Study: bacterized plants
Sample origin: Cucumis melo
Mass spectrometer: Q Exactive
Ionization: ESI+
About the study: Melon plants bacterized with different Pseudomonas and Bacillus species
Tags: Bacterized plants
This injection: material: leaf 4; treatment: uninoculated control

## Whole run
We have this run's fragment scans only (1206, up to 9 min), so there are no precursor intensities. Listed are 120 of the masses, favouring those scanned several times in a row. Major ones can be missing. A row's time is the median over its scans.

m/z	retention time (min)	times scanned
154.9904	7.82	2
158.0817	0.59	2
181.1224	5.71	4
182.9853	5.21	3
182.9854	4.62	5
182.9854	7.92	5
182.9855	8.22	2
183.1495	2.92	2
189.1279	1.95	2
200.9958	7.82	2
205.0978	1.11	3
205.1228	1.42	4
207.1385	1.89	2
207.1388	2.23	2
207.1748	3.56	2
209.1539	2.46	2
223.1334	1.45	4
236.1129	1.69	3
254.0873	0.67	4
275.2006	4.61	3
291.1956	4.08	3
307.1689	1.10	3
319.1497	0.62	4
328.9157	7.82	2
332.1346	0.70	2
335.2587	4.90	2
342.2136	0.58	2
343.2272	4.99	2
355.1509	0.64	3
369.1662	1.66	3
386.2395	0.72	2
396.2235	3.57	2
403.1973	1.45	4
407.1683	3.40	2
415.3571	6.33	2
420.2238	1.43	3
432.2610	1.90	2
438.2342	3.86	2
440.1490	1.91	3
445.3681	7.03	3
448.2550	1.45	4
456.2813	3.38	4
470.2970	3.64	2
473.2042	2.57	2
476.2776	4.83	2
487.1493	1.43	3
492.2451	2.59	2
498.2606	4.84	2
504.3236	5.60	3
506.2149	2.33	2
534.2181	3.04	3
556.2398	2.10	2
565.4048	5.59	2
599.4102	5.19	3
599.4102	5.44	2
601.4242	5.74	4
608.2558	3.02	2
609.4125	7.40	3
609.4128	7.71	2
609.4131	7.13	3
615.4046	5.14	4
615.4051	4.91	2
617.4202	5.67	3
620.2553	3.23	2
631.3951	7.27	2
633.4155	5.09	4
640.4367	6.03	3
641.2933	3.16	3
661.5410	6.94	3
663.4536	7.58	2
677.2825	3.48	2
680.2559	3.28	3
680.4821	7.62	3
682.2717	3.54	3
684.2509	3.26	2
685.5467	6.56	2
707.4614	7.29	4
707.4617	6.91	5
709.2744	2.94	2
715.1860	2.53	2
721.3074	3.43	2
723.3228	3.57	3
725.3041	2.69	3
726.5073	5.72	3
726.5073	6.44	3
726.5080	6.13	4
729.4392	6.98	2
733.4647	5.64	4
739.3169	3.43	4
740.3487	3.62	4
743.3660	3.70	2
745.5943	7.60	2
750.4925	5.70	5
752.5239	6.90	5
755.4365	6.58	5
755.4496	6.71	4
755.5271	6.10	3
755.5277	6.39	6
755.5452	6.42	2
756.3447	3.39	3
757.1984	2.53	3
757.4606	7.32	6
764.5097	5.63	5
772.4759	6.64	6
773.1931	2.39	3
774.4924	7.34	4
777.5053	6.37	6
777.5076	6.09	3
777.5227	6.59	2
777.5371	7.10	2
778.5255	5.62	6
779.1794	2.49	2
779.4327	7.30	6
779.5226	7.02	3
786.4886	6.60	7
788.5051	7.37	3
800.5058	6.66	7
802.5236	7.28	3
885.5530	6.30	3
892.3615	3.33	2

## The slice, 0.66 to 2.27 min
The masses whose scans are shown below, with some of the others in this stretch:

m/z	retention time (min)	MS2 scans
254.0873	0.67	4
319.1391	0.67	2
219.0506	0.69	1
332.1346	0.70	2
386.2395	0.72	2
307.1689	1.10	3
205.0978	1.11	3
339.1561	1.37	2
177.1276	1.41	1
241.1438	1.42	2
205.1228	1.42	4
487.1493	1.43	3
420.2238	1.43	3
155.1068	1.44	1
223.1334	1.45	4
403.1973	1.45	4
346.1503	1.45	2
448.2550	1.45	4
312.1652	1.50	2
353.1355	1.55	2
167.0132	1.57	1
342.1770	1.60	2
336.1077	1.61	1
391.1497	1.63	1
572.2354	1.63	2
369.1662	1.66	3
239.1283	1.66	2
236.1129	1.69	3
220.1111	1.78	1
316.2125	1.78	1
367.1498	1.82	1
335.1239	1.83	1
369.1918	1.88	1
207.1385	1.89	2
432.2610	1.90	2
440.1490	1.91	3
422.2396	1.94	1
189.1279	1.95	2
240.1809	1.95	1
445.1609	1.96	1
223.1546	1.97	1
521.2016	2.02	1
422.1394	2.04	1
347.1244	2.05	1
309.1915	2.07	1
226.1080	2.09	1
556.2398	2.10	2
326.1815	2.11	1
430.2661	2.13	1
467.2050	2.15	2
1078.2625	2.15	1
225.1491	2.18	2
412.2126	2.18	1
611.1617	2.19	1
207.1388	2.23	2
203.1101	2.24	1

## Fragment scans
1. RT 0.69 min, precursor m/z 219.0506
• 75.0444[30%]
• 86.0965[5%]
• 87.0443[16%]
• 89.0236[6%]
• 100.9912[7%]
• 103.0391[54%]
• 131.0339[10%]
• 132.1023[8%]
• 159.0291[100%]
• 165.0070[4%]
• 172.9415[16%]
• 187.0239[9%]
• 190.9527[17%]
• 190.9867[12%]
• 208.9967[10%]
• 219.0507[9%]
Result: Tentative composition C8H11O7+.
Fragment ions: 75.0444 = C3H7O2+ | 87.0443 = C4H7O2+ | 89.0236 = C3H5O3+ | 103.0391 = C4H7O3+ | 131.0339 = C5H7O4+ (C3H4O3 lost) | 159.0291 = C6H7O5+ (C2H4O2 lost) | 187.0239 = C7H7O6+ (CH4O lost) | 219.0507 = precursor

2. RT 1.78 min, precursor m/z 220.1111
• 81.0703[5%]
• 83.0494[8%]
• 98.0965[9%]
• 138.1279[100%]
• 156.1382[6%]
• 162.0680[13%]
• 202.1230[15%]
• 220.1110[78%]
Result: Low-mass fragments fit 138.1279 C9H16N+, 98.0965 C6H12N+, 83.0494 C5H7O+.

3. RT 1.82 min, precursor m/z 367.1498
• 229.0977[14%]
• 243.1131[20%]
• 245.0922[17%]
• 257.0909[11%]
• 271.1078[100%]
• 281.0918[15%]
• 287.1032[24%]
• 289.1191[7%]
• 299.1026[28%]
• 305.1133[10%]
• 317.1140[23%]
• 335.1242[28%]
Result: Ion C17H23N2O7+, likely [M+H]+ of C17H22N2O7; structure open.
Fragment ions: 229.0977 = C13H13N2O2+ | 243.1131 = C14H15N2O2+ | 245.0922 = C13H13N2O3+ | 271.1078 = C15H15N2O3+ | 281.0918 = C16H13N2O3+ | 287.1032 = C15H15N2O4+ | 289.1191 = C15H17N2O4+ (C2H6O3 lost) | 299.1026 = C16H15N2O4+ | 305.1133 = C15H17N2O5+ (C2H6O2 lost) | 317.1140 = C16H17N2O5+ | 335.1242 = C16H19N2O6+ (CH4O lost)

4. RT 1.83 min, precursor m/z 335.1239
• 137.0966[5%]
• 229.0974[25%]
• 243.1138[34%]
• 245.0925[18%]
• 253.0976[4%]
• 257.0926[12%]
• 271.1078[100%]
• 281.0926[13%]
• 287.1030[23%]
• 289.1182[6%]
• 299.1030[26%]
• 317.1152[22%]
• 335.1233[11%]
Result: Ion formula C16H19N2O6+; adduct and structure open.
Fragment ions: 137.0966 = C9H13O+ | 229.0974 = C13H13N2O2+ | 243.1138 = C14H15N2O2+ (C2H4O4 lost) | 245.0925 = C13H13N2O3+ (C3H6O3 lost) | 253.0976 = C15H13N2O2+ | 257.0926 = C14H13N2O3+ (C2H6O3 lost) | 271.1078 = C15H15N2O3+ (CH2O2 + H2O lost) | 281.0926 = C16H13N2O3+ (3 H2O lost) | 287.1030 = C15H15N2O4+ (CH4O2 lost) | 289.1182 = C15H17N2O4+ (CH2O2 lost) | 299.1030 = C16H15N2O4+ (2 H2O lost) | 335.1233 = precursor

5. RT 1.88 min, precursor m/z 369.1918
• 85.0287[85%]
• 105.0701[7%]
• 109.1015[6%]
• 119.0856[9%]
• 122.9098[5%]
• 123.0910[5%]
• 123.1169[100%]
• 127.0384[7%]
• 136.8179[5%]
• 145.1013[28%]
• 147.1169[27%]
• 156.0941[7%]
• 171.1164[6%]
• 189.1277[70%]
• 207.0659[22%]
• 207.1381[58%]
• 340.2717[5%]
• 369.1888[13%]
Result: Ion formula C19H29O7+; adduct and structure open.
Fragment ions: 85.0287 = C4H5O2+ | 105.0701 = C8H9+ | 109.1015 = C8H13+ | 119.0856 = C9H11+ | 123.1169 = C9H15+ | 127.0384 = C6H7O3+ | 145.1013 = C11H13+ | 147.1169 = C11H15+ | 171.1164 = C13H15+ | 189.1277 = C13H17O+ | 207.0659 = C11H11O4+ | 207.1381 = C13H19O2+ | 369.1888 = precursor

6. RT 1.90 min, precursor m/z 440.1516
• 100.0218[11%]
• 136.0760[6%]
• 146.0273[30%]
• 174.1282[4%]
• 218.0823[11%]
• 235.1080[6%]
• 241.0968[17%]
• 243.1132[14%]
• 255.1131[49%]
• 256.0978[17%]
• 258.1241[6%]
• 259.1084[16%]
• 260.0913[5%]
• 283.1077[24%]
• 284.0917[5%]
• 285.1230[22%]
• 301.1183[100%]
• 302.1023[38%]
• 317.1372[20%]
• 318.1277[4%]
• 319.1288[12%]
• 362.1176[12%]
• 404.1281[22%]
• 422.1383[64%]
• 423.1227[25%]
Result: Ion C19H26N3O7S+, likely [M+H]+ of C19H25N3O7S; structure open.
Fragment ions: 100.0218 = C4H6NS+ | 136.0760 = C8H10NO+ | 146.0273 = C5H8NO2S+ | 174.1282 = C12H16N+ | 218.0823 = C12H12NO3+ | 235.1080 = C12H15N2O3+ | 241.0968 = C14H13N2O2+ | 243.1132 = C14H15N2O2+ | 255.1131 = C15H15N2O2+ | 258.1241 = C14H16N3O2+ | 259.1084 = C14H15N2O3+ | 283.1077 = C16H15N2O3+ | 285.1230 = C16H17N2O3+ | 301.1183 = C16H17N2O4+ | 317.1372 = C16H19N3O4+• | 318.1277 = C16H20N3O2S+ | 319.1288 = C16H19N2O5+ | 362.1176 = C17H20N3O4S+ (C2H6O3 lost) | 404.1281 = C19H22N3O5S+ (2 H2O lost) | 422.1383 = C19H24N3O6S+ (H2O lost) | 423.1227 = C19H23N2O7S+ (NH3 lost)

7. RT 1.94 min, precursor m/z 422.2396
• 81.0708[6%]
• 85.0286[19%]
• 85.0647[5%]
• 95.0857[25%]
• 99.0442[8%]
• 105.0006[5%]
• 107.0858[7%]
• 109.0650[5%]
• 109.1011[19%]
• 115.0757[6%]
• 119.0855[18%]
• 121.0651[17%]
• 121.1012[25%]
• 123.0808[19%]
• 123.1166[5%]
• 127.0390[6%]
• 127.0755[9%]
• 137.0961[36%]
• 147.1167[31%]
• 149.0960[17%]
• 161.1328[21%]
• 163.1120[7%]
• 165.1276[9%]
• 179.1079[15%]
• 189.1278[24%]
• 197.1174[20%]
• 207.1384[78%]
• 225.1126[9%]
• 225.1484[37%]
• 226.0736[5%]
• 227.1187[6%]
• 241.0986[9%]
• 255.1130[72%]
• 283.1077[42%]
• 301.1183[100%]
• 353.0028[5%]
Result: Low-mass fragments fit 165.1276 C11H17O+, 163.1120 C11H15O+, 161.1328 C12H17+, 147.1167 C11H15+, 137.0961 C9H13O+, 127.0755 C7H11O2+, 127.0390 C6H7O3+, 123.0808 C8H11O+, 121.1012 C9H13+, 121.0651 C8H9O+, 119.0855 C9H11+, 115.0757 C6H11O2+, 109.1011 C8H13+, 109.0650 C7H9O+, 107.0858 C8H11+, 99.0442 C5H7O2+, 95.0857 C7H11+, 85.0647 C5H9O+, 85.0286 C4H5O2+.

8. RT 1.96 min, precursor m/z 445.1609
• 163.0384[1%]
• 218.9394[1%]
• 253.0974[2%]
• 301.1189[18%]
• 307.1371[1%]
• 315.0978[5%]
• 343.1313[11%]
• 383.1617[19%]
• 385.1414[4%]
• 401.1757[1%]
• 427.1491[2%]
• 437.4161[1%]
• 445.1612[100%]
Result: Ion C17H30N2NaO8S+, likely [M+Na]+ of C17H30N2O8S; structure open. Another ion of the same compound would help confirm this.
Fragment ions: 163.0384 = C9H7O3+ | 253.0974 = C10H18N2NaO2S+ | 307.1371 = C11H24NaO8+ | 315.0978 = C11H20N2NaO5S+ | 383.1617 = C16H28N2NaO5S+ (CH2O3 lost) | 385.1414 = C15H26N2NaO6S+ (C2H4O2 lost) | 445.1612 = precursor

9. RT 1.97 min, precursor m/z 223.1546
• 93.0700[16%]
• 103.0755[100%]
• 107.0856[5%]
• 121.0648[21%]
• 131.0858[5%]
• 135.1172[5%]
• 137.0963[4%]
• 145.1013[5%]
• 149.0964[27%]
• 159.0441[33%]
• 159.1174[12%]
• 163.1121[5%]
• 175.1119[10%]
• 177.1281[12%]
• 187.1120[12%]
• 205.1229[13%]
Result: [M+H]+ of C10H22O5; probably Tetraglyme, COCCOCCOCCOCCOC or a near isomer.
Fragment ions: 93.0700 = C7H9+ | 103.0755 = C5H11O2+ | 107.0856 = C8H11+ | 121.0648 = C8H9O+ | 137.0963 = C9H13O+
Structure candidates for C10H22O5 [M+H]+, most likely first: Tetraglyme, COCCOCCOCCOCCOC 0.49 | not listed 0.51

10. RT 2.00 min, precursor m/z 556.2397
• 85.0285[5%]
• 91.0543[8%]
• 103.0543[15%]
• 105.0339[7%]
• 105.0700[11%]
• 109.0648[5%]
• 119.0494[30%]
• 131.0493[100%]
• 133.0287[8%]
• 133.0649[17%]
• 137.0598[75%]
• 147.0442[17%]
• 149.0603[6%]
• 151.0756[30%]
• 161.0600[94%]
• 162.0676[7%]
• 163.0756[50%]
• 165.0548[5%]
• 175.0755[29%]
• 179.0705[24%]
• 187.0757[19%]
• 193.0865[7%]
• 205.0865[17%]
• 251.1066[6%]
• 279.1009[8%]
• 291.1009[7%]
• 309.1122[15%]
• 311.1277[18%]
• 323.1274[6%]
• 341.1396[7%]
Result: [M+NH4]+ of C26H34O12; a weak lead is COc1cc(C(OC2OC(CO)C(O)C(O)C2O)C(CO)Oc2ccc(C=CCO)cc2OC)ccc1O or something close to it.
Fragment ions: 85.0285 = C4H5O2+ | 91.0543 = C7H7+ | 103.0543 = C8H7+ | 105.0339 = C7H5O+ | 105.0700 = C8H9+ | 109.0648 = C7H9O+ | 119.0494 = C8H7O+ | 131.0493 = C9H7O+ | 133.0287 = C8H5O2+ | 133.0649 = C9H9O+ | 137.0598 = C8H9O2+ | 147.0442 = C9H7O2+ | 149.0603 = C9H9O2+ | 151.0756 = C9H11O2+ | 161.0600 = C10H9O2+ | 163.0756 = C10H11O2+ | 165.0548 = C9H9O3+ | 175.0755 = C11H11O2+ | 179.0705 = C10H11O3+ | 187.0757 = C12H11O2+ | 193.0865 = C11H13O3+ | 205.0865 = C12H13O3+ | 251.1066 = C17H15O2+ | 279.1009 = C18H15O3+ | 291.1009 = C19H15O3+

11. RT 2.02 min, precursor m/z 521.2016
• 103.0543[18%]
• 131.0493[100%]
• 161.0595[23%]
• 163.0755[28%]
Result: Appears at about the same time as scan 10, and together they fit one molecule, C26H34O12, as [M+NH4]+ there and [M+H-H2O]+ here. That would make the ion C26H33O11+.
Fragment ions: 103.0543 = C8H7+ | 131.0493 = C9H7O+ | 161.0595 = C10H9O2+ | 163.0755 = C10H11O2+

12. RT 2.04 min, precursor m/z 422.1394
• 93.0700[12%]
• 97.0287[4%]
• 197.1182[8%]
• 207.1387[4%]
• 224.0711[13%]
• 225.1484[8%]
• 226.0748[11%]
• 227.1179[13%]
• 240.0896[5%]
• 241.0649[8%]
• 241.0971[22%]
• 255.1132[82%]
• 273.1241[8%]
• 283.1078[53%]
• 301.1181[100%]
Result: Ion formula C19H24N3O6S+; adduct and structure open. Likely class: Carboxylic acids and derivatives.
Fragment ions: 93.0700 = C7H9+ | 97.0287 = C5H5O2+ | 197.1182 = C11H17O3+ | 207.1387 = C13H19O2+ | 225.1484 = C13H21O3+ | 226.0748 = C7H16NO5S+ | 227.1179 = C14H15N2O+ | 241.0971 = C14H13N2O2+ | 255.1132 = C15H15N2O2+ | 273.1241 = C15H17N2O3+ | 283.1078 = C16H15N2O3+ | 301.1181 = C16H17N2O4+

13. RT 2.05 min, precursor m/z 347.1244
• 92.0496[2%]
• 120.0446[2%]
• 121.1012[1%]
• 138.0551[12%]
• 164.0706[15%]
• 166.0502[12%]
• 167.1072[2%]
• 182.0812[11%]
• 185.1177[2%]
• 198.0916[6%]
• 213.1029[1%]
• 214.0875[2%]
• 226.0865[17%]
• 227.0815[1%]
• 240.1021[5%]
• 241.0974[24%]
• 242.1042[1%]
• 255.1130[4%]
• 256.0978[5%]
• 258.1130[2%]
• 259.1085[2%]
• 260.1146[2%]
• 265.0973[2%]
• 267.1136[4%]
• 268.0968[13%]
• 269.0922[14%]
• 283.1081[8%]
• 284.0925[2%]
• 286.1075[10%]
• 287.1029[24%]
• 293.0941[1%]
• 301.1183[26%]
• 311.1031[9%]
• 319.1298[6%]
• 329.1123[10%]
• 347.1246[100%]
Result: Ion C17H19N2O6+, likely [M+H]+ of C17H18N2O6; structure open.
Fragment ions: 92.0496 = C6H6N+ | 120.0446 = C7H6NO+ | 121.1012 = C9H13+ | 138.0551 = C7H8NO2+ | 164.0706 = C9H10NO2+ | 166.0502 = C8H8NO3+ | 167.1072 = C10H15O2+ | 182.0812 = C9H12NO3+ | 198.0916 = C13H12NO+ | 213.1029 = C13H13N2O+ | 214.0875 = C13H12NO2+ | 226.0865 = C14H12NO2+ | 227.0815 = C13H11N2O2+ | 240.1021 = C15H14NO2+ | 241.0974 = C14H13N2O2+ | 255.1130 = C15H15N2O2+ (C2H4O4 lost) | 256.0978 = C15H14NO3+ (C2H5NO3 lost) | 258.1130 = C15H16NO3+ (C2H3NO3 lost) | 259.1085 = C14H15N2O3+ (C3H4O3 lost) | 265.0973 = C16H13N2O2+ | 267.1136 = C16H15N2O2+ (CH4O4 lost) | 268.0968 = C16H14NO3+ (CH5NO3 lost) | 269.0922 = C15H13N2O3+ (C2H6O3 lost) | 283.1081 = C16H15N2O3+ (CH2O2 + H2O lost) | 284.0925 = C16H14NO4+ (CH5NO2 lost) | 286.1075 = C16H16NO4+ (CH3NO2 lost) | 287.1029 = C15H15N2O4+ (C2H4O2 lost) | 301.1183 = C16H17N2O4+ (CH2O2 lost) | 311.1031 = C17H15N2O4+ (2 H2O lost) | 319.1298 = C16H19N2O5+ (CO lost) | 329.1123 = C17H17N2O5+ (H2O lost) | 347.1246 = precursor

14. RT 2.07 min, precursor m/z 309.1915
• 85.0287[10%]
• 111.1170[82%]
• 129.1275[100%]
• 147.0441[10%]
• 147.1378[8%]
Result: Ion C14H29O7+, likely [M+H]+ of C14H28O7; structure open.
Fragment ions: 85.0287 = C4H5O2+ | 111.1170 = C8H15+ | 129.1275 = C8H17O+ | 147.0441 = C9H7O2+ | 147.1378 = C8H19O2+

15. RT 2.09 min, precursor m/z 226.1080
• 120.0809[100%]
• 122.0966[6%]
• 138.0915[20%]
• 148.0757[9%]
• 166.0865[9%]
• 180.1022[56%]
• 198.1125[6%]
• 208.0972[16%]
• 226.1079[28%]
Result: Ion C11H16NO4+, likely [M+H]+ of C11H15NO4; structure open.
Fragment ions: 120.0809 = C8H10N+ | 122.0966 = C8H12N+ | 138.0915 = C8H12NO+ (C3H4O3 lost) | 148.0757 = C9H10NO+ (C2H6O3 lost) | 166.0865 = C9H12NO2+ (C2H4O2 lost) | 180.1022 = C10H14NO2+ (CH2O2 lost) | 198.1125 = C10H16NO3+ (CO lost) | 208.0972 = C11H14NO3+ (H2O lost) | 226.1079 = precursor

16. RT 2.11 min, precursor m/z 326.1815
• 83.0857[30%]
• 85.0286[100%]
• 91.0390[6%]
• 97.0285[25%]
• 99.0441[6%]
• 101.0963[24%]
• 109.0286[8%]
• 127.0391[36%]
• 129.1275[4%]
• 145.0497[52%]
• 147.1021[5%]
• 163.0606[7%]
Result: Ion C13H28NO8+, likely [M+NH4]+ of C13H24O8; structure open.
Fragment ions: 83.0857 = C6H11+ | 85.0286 = C4H5O2+ | 91.0390 = C3H7O3+ | 97.0285 = C5H5O2+ | 99.0441 = C5H7O2+ | 101.0963 = C6H13O+ | 109.0286 = C6H5O2+ | 127.0391 = C6H7O3+ | 129.1275 = C8H17O+ | 145.0497 = C6H9O4+ | 147.1021 = C7H15O3+ | 163.0606 = C6H11O5+

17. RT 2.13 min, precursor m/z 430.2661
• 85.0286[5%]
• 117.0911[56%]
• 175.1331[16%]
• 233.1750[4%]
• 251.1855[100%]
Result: Ion C18H40NO10+, likely [M+NH4]+ of C18H36O10; structure open. Likely class: Organooxygen compounds.
Fragment ions: 85.0286 = C4H5O2+ | 117.0911 = C6H13O2+ | 175.1331 = C9H19O3+ | 233.1750 = C12H25O4+ | 251.1855 = C12H27O5+

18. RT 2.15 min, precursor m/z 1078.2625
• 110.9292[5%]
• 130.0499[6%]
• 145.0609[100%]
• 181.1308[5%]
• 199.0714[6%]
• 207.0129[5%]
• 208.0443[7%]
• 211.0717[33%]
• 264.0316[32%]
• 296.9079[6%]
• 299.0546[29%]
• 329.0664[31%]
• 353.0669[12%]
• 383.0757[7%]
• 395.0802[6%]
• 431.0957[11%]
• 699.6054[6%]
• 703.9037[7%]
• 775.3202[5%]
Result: Low-mass fragments fit 145.0609 C5H9N2O3+, 130.0499 C5H8NO3+.

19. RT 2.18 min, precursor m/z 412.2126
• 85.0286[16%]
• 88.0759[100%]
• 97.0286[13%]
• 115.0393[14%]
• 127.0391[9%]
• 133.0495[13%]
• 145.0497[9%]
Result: Precursor ion composition C24H30NO5+; no structure assigned.
Fragment ions: 85.0286 = C4H5O2+ | 88.0759 = C4H10NO+ | 97.0286 = C5H5O2+ | 115.0393 = C5H7O3+ | 127.0391 = C6H7O3+ | 133.0495 = C5H9O4+ | 145.0497 = C6H9O4+

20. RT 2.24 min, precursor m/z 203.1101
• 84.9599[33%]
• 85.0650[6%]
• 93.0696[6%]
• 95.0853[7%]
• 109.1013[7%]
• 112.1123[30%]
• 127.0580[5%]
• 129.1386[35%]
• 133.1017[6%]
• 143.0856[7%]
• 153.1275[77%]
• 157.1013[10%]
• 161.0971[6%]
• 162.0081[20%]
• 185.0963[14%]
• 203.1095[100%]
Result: Low-mass fragments fit 153.1275 C10H17O+, 129.1386 C7H17N2+, 109.1013 C8H13+, 95.0853 C7H11+, 85.0650 C5H9O+.

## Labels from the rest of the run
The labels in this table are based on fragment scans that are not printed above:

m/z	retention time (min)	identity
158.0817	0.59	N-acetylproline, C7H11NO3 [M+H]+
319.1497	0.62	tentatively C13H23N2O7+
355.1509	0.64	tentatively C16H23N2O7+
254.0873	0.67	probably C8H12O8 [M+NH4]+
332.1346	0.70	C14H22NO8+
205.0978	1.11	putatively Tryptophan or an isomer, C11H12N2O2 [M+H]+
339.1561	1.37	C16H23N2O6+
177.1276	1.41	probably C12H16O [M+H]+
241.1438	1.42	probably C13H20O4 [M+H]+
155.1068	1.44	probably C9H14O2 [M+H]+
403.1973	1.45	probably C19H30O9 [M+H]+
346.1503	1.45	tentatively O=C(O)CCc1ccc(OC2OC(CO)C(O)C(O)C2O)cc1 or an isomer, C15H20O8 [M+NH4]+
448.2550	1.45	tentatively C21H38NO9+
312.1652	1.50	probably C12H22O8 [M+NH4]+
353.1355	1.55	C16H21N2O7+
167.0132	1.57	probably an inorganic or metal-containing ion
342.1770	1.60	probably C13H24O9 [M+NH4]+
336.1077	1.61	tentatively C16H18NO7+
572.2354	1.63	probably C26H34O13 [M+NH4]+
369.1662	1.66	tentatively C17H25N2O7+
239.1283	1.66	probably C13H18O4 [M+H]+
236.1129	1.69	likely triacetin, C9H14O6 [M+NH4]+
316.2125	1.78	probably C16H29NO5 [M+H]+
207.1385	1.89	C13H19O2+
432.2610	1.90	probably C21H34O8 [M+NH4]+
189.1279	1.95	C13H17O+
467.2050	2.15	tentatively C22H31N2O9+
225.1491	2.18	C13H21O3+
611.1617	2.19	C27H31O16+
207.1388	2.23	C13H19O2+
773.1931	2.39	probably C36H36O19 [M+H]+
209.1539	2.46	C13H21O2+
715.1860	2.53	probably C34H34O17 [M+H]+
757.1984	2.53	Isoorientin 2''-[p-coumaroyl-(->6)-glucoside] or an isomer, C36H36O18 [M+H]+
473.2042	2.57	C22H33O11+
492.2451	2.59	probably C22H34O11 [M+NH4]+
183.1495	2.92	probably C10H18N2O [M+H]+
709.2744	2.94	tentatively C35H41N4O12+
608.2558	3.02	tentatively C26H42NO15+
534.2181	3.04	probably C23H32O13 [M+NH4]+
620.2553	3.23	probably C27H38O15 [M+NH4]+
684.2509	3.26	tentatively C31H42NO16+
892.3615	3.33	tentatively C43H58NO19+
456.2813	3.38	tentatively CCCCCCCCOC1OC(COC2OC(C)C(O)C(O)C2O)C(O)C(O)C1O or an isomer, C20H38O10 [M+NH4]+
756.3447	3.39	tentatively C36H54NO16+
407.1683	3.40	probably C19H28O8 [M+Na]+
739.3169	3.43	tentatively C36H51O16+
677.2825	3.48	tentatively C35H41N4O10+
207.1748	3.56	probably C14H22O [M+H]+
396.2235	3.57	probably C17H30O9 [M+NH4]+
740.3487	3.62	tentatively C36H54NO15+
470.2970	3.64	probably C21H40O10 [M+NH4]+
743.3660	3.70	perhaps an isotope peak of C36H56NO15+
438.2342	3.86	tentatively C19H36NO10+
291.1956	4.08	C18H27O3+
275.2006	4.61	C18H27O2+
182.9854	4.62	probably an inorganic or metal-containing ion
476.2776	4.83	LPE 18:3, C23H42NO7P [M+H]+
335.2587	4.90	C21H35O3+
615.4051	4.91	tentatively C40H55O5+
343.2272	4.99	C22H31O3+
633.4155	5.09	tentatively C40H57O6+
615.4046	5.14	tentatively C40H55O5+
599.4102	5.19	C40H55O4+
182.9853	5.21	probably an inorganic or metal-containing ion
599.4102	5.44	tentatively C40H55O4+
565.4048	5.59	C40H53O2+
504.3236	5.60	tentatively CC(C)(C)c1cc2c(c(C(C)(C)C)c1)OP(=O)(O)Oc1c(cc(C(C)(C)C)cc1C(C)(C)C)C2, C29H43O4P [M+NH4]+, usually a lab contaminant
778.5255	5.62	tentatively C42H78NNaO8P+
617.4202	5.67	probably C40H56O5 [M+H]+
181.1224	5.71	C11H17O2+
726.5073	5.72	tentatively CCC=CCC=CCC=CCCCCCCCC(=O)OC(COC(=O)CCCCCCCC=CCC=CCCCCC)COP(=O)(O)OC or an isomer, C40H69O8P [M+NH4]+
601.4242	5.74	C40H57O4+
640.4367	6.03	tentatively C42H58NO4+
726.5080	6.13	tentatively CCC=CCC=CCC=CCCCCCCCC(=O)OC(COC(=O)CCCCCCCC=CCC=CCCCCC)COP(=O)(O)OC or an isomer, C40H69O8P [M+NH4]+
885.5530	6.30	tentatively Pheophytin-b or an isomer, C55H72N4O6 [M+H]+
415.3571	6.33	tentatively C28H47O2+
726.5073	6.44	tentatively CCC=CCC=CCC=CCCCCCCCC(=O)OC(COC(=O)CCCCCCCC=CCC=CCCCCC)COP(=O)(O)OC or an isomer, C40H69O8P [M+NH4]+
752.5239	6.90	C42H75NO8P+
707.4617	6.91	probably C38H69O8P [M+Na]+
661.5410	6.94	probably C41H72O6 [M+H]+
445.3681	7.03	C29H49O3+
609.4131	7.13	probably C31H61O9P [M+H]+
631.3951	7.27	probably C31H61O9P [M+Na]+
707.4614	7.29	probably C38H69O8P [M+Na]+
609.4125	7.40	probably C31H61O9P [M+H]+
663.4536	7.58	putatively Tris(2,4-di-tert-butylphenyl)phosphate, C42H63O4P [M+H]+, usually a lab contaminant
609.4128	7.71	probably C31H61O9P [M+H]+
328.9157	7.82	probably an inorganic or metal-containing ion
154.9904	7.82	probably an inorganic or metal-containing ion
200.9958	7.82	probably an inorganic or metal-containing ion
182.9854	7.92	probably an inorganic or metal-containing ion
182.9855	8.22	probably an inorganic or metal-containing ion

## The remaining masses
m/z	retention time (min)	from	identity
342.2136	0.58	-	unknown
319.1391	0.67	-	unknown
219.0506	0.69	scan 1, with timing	probably [M+H-H2O]+ of the molecule that gives 254.0873 (C8H12O8)
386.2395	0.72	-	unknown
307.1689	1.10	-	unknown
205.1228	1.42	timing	probably [M+H-2H2O]+ of the molecule that gives 241.1438 (C13H20O4)
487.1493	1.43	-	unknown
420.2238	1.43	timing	probably [M+NH4]+ of the molecule that gives 403.1973 (C19H30O9)
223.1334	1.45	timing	probably [M+H-H2O]+ of the molecule that gives 241.1438 (C13H20O4)
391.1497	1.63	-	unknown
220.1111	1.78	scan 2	unknown
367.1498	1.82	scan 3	probably C17H22N2O7 [M+H]+
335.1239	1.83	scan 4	C16H19N2O6+
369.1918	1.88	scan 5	C19H29O7+
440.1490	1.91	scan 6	probably C19H25N3O7S [M+H]+
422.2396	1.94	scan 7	unknown
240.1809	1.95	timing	probably [M+NH4]+ of the molecule that gives 223.1546 (likely Tetraglyme or an isomer), usually a lab contaminant
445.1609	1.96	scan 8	probably C17H30N2O8S [M+Na]+
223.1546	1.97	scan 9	likely Tetraglyme or an isomer, C10H22O5 [M+H]+, usually a lab contaminant
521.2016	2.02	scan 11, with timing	probably [M+H-H2O]+ of the molecule that gives 556.2398 (C26H34O12)
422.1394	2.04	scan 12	C19H24N3O6S+
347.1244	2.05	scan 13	probably C17H18N2O6 [M+H]+
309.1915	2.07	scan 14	probably C14H28O7 [M+H]+
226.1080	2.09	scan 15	probably C11H15NO4 [M+H]+
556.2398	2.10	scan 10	tentatively COc1cc(C(OC2OC(CO)C(O)C(O)C2O)C(CO)Oc2ccc(C=CCO)cc2OC)ccc1O or an isomer, C26H34O12 [M+NH4]+
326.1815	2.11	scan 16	probably C13H24O8 [M+NH4]+
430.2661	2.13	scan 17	probably C18H36O10 [M+NH4]+
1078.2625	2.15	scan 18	unknown
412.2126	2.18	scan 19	C24H30NO5+
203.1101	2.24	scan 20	unknown
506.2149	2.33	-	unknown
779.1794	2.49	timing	probably [M+Na]+ of the molecule that gives 757.1984 (C36H36O18)
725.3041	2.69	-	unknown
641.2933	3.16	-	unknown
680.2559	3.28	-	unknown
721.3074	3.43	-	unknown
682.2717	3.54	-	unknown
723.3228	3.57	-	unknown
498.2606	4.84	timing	probably [M+Na]+ of the molecule that gives 476.2776 (LPE 18:3)
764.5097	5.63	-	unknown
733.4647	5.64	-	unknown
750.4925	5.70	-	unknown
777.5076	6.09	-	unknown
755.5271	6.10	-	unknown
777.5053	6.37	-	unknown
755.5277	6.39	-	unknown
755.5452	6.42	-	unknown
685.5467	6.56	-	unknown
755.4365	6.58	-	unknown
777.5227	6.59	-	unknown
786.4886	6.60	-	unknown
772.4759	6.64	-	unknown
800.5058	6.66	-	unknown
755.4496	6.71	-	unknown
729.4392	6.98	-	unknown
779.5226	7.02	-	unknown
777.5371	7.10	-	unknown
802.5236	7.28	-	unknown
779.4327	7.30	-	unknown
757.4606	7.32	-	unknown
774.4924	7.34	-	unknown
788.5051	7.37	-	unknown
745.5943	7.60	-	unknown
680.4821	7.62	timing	probably [M+NH4]+ of the molecule that gives 663.4536 (putatively Tris(2,4-di-tert-butylphenyl)phosphate), usually a lab contaminant

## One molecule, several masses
- At 0.67 min, 2 masses probably come from one molecule, C8H12O8: 254.0873 [M+NH4]+ and 219.0506 [M+H-H2O]+.
- At 1.42 min, 3 masses probably come from one molecule, C13H20O4: 241.1438 [M+H]+, 223.1334 [M+H-H2O]+ and 205.1228 [M+H-2H2O]+.
- At 1.45 min, 2 masses probably come from one molecule, C19H30O9: 403.1973 [M+H]+ and 420.2238 [M+NH4]+.
- At 1.97 min, 2 masses probably come from one molecule, likely Tetraglyme or an isomer (C10H22O5), usually a lab contaminant: 223.1546 [M+H]+ and 240.1809 [M+NH4]+.
- At 2.10 min, 2 masses probably come from one molecule, tentatively COc1cc(C(OC2OC(CO)C(O)C(O)C2O)C(CO)Oc2ccc(C=CCO)cc2OC)ccc1O or an isomer (C26H34O12): 556.2398 [M+NH4]+ and 521.2016 [M+H-H2O]+.
- At 2.53 min, 2 masses probably come from one molecule, Isoorientin 2''-[p-coumaroyl-(->6)-glucoside] or an isomer (C36H36O18): 757.1984 [M+H]+ and 779.1794 [M+Na]+.
- At 4.83 min, 2 masses probably come from one molecule, LPE 18:3 (C23H42NO7P): 476.2776 [M+H]+ and 498.2606 [M+Na]+.
- At 7.58 min, 2 masses probably come from one molecule, putatively Tris(2,4-di-tert-butylphenyl)phosphate (C42H63O4P), usually a lab contaminant: 663.4536 [M+H]+ and 680.4821 [M+NH4]+.